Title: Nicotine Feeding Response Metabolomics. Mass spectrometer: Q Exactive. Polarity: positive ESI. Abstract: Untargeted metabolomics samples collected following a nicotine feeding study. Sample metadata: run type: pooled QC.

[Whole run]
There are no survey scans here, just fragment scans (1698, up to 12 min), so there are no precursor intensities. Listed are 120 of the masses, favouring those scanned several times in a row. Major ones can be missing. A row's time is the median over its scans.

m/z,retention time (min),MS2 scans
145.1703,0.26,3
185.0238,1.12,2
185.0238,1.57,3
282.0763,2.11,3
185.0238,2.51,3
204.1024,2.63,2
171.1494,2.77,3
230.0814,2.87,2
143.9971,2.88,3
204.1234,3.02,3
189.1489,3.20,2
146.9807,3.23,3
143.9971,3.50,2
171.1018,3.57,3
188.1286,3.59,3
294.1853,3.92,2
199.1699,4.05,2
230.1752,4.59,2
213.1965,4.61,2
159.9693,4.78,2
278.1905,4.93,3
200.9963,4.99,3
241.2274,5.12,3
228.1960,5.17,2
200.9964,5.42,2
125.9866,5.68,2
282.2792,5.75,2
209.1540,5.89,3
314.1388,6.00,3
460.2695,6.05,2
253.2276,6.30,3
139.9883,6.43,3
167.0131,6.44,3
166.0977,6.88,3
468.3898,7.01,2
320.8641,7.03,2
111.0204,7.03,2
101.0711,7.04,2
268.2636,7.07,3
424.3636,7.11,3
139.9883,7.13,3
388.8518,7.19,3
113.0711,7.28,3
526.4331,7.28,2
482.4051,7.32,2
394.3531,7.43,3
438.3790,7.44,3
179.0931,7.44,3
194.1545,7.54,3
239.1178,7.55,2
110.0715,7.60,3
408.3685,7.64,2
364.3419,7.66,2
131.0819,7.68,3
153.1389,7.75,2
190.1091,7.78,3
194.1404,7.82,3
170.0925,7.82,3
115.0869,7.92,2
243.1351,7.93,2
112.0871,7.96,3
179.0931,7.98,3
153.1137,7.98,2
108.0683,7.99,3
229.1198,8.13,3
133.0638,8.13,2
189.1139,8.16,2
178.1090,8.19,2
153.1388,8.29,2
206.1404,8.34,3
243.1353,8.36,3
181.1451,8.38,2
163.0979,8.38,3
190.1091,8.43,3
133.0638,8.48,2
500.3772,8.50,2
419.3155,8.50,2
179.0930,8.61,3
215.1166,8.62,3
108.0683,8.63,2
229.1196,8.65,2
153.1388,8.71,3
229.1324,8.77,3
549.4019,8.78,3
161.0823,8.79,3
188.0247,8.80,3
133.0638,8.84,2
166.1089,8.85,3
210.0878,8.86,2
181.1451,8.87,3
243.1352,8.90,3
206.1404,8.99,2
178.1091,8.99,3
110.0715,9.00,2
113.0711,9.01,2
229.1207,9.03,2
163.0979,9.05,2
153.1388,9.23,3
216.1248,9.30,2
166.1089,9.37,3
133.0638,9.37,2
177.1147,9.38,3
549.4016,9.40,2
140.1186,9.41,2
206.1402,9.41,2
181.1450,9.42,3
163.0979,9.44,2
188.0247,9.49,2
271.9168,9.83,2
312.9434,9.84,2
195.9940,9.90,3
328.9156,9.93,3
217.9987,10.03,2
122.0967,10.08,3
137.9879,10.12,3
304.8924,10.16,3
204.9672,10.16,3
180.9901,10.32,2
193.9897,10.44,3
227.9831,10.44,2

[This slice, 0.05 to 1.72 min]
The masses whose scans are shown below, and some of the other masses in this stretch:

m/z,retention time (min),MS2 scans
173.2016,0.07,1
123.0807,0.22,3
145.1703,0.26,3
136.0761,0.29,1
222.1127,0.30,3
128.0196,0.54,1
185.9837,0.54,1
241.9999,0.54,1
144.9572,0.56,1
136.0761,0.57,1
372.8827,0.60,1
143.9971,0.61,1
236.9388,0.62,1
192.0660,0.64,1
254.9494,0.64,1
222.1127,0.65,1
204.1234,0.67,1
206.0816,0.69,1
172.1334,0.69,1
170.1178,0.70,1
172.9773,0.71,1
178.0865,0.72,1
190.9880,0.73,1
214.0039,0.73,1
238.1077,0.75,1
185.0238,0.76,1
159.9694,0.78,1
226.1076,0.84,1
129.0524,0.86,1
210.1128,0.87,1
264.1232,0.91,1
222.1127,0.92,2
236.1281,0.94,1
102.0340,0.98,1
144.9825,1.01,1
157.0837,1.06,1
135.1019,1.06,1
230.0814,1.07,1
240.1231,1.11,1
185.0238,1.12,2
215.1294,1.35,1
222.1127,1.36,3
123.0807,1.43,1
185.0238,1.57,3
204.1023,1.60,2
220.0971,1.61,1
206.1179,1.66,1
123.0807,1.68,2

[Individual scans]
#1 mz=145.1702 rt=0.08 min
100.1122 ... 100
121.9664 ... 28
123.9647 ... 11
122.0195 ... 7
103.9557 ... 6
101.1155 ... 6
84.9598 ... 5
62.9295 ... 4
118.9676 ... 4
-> Ion C8H21N2+, likely [M+H]+ of C8H20N2; structure open. (p = 0.93). Likely class: Organonitrogen compounds.
Possible structures for C8H20N2 [M+H]+ (probability):
17% N,N'-diethylbutane-1,4-diamine, CCNCCCCNCC
83% something else

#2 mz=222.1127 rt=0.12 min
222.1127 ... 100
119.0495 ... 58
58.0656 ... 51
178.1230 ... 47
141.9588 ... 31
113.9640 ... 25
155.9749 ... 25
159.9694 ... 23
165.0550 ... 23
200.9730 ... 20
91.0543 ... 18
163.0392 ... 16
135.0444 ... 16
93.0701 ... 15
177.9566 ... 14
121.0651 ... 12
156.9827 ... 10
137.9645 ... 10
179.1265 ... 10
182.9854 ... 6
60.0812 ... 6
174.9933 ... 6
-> Composition C12H16NO3+; not identified further. (p = 1.00)

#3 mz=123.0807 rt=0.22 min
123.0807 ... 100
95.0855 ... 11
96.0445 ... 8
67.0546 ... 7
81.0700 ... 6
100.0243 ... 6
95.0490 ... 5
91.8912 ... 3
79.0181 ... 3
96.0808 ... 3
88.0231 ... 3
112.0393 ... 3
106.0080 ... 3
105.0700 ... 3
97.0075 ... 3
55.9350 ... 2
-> Ion C8H11O+, likely [M+H]+ of C8H10O; structure open. (p = 0.91)

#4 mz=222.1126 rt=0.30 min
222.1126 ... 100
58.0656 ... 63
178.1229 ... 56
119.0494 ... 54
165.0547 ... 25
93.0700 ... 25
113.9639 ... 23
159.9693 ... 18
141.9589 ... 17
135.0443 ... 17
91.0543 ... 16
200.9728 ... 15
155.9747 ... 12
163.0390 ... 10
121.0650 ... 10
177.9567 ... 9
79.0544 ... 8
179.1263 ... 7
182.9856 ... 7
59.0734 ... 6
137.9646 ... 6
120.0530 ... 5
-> Composition C12H16NO3+; not identified further. (p = 1.00)

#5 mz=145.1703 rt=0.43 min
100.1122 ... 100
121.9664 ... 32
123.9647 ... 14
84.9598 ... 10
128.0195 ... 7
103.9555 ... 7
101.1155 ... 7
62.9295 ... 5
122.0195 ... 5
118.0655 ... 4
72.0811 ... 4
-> Ion C8H21N2+, likely [M+H]+ of C8H20N2; structure open. (p = 0.92). Likely class: Organonitrogen compounds.
Possible structures for C8H20N2 [M+H]+ (probability):
17% N,N'-diethylbutane-1,4-diamine, CCNCCCCNCC
83% something else

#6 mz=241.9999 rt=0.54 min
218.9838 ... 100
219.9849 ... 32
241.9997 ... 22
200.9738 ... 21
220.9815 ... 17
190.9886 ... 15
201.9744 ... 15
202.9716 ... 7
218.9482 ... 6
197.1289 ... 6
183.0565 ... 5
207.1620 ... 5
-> Reads as inorganic or metal-containing ion. (p = 0.80)

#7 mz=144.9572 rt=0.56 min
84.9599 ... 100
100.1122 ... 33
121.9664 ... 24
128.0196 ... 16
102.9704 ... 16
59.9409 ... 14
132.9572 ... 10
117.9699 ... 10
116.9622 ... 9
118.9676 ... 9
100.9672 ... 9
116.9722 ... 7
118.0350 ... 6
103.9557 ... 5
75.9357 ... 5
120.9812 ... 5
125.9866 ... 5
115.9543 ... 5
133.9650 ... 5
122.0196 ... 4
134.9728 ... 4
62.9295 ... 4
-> Reads as inorganic or metal-containing ion. (p = 0.80)

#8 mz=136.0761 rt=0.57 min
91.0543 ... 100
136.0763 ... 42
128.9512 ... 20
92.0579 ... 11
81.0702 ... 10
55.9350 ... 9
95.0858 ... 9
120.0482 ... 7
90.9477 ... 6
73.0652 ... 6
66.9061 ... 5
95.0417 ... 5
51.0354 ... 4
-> Fragment formulas: 91.0543 C7H7+, 81.0702 C6H9+. Composition C8H10NO+; not identified further. (p = 0.99) Likely class: Benzene and substituted derivatives.

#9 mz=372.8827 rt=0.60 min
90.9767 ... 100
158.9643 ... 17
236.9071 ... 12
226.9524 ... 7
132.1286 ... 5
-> Reads as inorganic or metal-containing ion. (p = 0.80)

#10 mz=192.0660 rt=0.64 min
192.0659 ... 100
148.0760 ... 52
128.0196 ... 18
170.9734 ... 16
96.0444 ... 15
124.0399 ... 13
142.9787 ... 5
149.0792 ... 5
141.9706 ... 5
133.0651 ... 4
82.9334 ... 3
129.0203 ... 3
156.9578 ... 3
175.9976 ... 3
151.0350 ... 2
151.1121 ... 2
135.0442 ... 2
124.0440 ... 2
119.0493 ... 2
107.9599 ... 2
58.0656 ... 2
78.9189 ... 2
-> Mass differences fit CO2 to 148.0760. Best ion formula, uncertain: C10H10NO3+. The call may need more than this one scan. (p = 0.58)

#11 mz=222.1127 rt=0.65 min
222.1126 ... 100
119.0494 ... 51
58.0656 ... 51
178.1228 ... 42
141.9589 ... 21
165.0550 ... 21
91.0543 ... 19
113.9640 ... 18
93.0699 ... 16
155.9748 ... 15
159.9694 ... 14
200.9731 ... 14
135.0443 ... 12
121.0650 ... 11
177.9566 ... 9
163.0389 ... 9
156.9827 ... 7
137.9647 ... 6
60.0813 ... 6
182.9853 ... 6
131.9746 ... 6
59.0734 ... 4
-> Assigned ions: 178.1228 C11H16NO+, 165.0550 C9H9O3+, 119.0494 C8H7O+, 58.0656 C3H8N+. Composition C12H16NO3+; not identified further. (p = 1.00)

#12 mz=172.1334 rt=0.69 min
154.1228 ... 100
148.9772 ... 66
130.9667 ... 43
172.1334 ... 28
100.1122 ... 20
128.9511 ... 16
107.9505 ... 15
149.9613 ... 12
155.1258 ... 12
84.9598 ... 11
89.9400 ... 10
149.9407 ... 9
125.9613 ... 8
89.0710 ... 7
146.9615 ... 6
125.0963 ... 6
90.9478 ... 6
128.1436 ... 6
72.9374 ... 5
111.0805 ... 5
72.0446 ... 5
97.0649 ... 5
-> Mass differences fit H2O to 154.1228. Fragments: 154.1228 C9H16NO+, 125.0963 C8H13O+, 100.1122 C6H14N+. Likely gabapentin, NCC1(CC(=O)O)CCCCC1 (C9H17NO2, [M+H]+). Much of the strong signal is not assigned to this ion.

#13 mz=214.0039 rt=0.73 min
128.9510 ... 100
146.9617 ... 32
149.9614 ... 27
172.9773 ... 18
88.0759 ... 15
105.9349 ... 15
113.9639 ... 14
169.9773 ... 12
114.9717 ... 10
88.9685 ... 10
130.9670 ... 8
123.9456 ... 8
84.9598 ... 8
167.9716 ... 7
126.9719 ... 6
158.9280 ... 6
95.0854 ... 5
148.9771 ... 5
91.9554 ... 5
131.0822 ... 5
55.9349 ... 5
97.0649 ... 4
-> Reads as inorganic or metal-containing ion. (p = 0.80)

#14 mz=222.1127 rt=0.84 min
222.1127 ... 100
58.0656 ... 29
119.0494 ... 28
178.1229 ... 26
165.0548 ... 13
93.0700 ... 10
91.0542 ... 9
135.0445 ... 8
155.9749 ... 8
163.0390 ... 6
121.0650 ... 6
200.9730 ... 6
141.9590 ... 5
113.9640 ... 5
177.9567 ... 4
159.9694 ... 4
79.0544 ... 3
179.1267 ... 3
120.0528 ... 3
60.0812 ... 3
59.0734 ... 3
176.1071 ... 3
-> Composition C12H16NO3+; not identified further. (p = 1.00)

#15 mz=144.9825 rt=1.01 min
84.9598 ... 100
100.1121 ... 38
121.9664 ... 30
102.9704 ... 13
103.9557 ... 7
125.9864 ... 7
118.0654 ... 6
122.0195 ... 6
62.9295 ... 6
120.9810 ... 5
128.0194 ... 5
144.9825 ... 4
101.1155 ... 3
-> Reads as inorganic or metal-containing ion. (p = 0.80)

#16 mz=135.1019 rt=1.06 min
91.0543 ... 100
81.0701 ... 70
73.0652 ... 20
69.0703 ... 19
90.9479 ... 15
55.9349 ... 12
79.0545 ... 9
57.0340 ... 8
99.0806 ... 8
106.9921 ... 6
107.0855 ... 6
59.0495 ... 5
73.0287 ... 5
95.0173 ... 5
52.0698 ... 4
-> Mass differences fit 3 H2O to 81.0701. Ion C6H15O3+, likely [M+H]+ of C6H14O3; structure open.

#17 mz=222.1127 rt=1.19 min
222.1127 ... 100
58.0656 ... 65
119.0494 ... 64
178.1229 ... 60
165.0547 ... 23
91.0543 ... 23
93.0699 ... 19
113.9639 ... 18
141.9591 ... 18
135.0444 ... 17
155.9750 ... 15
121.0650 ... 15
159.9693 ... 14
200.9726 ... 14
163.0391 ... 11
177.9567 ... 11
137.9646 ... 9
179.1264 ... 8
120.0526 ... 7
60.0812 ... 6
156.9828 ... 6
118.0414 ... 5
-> Composition C12H16NO3+; not identified further. (p = 1.00)

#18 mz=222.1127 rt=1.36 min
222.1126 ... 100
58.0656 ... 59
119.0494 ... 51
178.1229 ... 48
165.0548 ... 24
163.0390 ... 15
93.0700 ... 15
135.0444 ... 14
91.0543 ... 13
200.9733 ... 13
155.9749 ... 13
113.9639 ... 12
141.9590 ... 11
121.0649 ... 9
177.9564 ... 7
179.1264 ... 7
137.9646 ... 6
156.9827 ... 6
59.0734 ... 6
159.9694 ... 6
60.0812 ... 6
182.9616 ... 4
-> Composition C12H16NO3+; not identified further. (p = 1.00)

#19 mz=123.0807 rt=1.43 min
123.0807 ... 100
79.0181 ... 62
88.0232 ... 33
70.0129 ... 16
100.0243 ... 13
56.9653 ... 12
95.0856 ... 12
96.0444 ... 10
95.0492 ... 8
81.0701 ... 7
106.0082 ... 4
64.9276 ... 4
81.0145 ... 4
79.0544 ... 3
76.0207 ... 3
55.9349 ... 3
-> Ion C8H11O+, likely [M+H]+ of C8H10O; structure open. (p = 0.95)

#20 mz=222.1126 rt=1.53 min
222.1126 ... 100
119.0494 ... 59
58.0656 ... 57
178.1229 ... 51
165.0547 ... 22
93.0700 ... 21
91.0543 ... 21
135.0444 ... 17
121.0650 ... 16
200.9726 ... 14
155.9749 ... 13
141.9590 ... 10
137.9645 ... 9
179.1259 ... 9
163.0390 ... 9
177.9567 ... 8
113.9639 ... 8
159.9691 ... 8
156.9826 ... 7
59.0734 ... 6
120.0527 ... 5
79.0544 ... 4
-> Composition C12H16NO3+; not identified further. (p = 1.00)

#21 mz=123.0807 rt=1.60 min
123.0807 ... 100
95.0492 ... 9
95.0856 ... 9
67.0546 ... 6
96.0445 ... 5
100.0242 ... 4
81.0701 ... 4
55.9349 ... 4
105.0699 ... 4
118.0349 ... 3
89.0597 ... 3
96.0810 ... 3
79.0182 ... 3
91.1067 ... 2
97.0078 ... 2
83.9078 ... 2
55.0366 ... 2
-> Peaks explained: 95.0856 C7H11+, 95.0492 C6H7O+, 81.0701 C6H9+, 67.0546 C5H7+. Composition C8H11O+; not identified further. (p = 0.96).
Possible structures for C8H10O [M+H]+ (probability):
5% 3,3a,4,5-tetrahydro-1H-pentalen-2-one, O=C1CC2=CCCC2C1
4% cyclohepta-1,5-diene-1-carbaldehyde, O=CC1=CCCC=CC1
3% 4-Ethylphenol, CCc1ccc(O)cc1
88% something else

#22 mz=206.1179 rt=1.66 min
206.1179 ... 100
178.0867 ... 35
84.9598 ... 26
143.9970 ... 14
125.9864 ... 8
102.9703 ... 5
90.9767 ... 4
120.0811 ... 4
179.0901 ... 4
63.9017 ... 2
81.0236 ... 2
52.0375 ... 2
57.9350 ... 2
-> Likely calcium adduct ion: CaC6H20N3O2+. (p = 0.61)

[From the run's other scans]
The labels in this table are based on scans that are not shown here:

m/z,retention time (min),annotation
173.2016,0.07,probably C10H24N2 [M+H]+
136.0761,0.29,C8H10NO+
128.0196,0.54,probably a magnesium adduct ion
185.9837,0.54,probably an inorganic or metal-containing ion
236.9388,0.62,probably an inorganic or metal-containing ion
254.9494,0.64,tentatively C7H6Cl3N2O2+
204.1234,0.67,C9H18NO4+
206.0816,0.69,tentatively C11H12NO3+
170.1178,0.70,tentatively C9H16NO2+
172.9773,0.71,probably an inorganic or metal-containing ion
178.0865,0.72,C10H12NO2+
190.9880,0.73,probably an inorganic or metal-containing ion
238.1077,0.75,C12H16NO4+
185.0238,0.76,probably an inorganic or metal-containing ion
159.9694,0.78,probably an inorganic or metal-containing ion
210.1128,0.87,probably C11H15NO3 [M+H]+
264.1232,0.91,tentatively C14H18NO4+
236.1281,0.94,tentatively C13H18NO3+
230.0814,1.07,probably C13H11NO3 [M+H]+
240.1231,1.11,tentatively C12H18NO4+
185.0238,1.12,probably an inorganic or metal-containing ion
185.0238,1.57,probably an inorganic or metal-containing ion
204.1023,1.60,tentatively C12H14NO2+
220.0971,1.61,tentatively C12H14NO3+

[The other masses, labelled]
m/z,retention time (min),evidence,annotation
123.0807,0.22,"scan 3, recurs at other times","probably C8H10O [M+H]+ (perhaps background, or a peak's tail)"
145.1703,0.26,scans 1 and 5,probably C8H20N2 [M+H]+
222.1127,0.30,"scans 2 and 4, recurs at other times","C12H16NO3+ (perhaps background, or a peak's tail)"
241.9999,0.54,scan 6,probably an inorganic or metal-containing ion
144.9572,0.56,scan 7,probably an inorganic or metal-containing ion
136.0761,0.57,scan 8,C8H10NO+
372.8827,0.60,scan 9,probably an inorganic or metal-containing ion
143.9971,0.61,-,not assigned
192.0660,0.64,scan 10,tentatively C10H10NO3+
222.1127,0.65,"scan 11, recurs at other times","C12H16NO3+ (perhaps background, or a peak's tail)"
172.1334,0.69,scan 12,"likely gabapentin, C9H17NO2 [M+H]+ (the spectrum may be mixed)"
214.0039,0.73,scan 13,probably an inorganic or metal-containing ion
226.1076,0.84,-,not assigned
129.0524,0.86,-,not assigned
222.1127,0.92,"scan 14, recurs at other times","C12H16NO3+ (perhaps background, or a peak's tail)"
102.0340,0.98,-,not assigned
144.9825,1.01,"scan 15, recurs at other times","probably an inorganic or metal-containing ion (perhaps background, or a peak's tail)"
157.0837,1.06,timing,probably [M+Na]+ of the molecule that gives 135.1019 (C6H14O3)
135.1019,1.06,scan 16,probably C6H14O3 [M+H]+
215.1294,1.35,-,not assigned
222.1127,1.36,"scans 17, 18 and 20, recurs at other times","C12H16NO3+ (perhaps background, or a peak's tail)"
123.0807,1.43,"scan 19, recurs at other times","probably C8H10O [M+H]+ (perhaps background, or a peak's tail)"
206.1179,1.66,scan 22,probably a calcium adduct ion
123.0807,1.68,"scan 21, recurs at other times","C8H11O+ (perhaps background, or a peak's tail)"

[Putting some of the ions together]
- At 1.06 min, 2 masses probably come from one molecule, C6H14O3: 135.1019 [M+H]+ and 157.0837 [M+Na]+.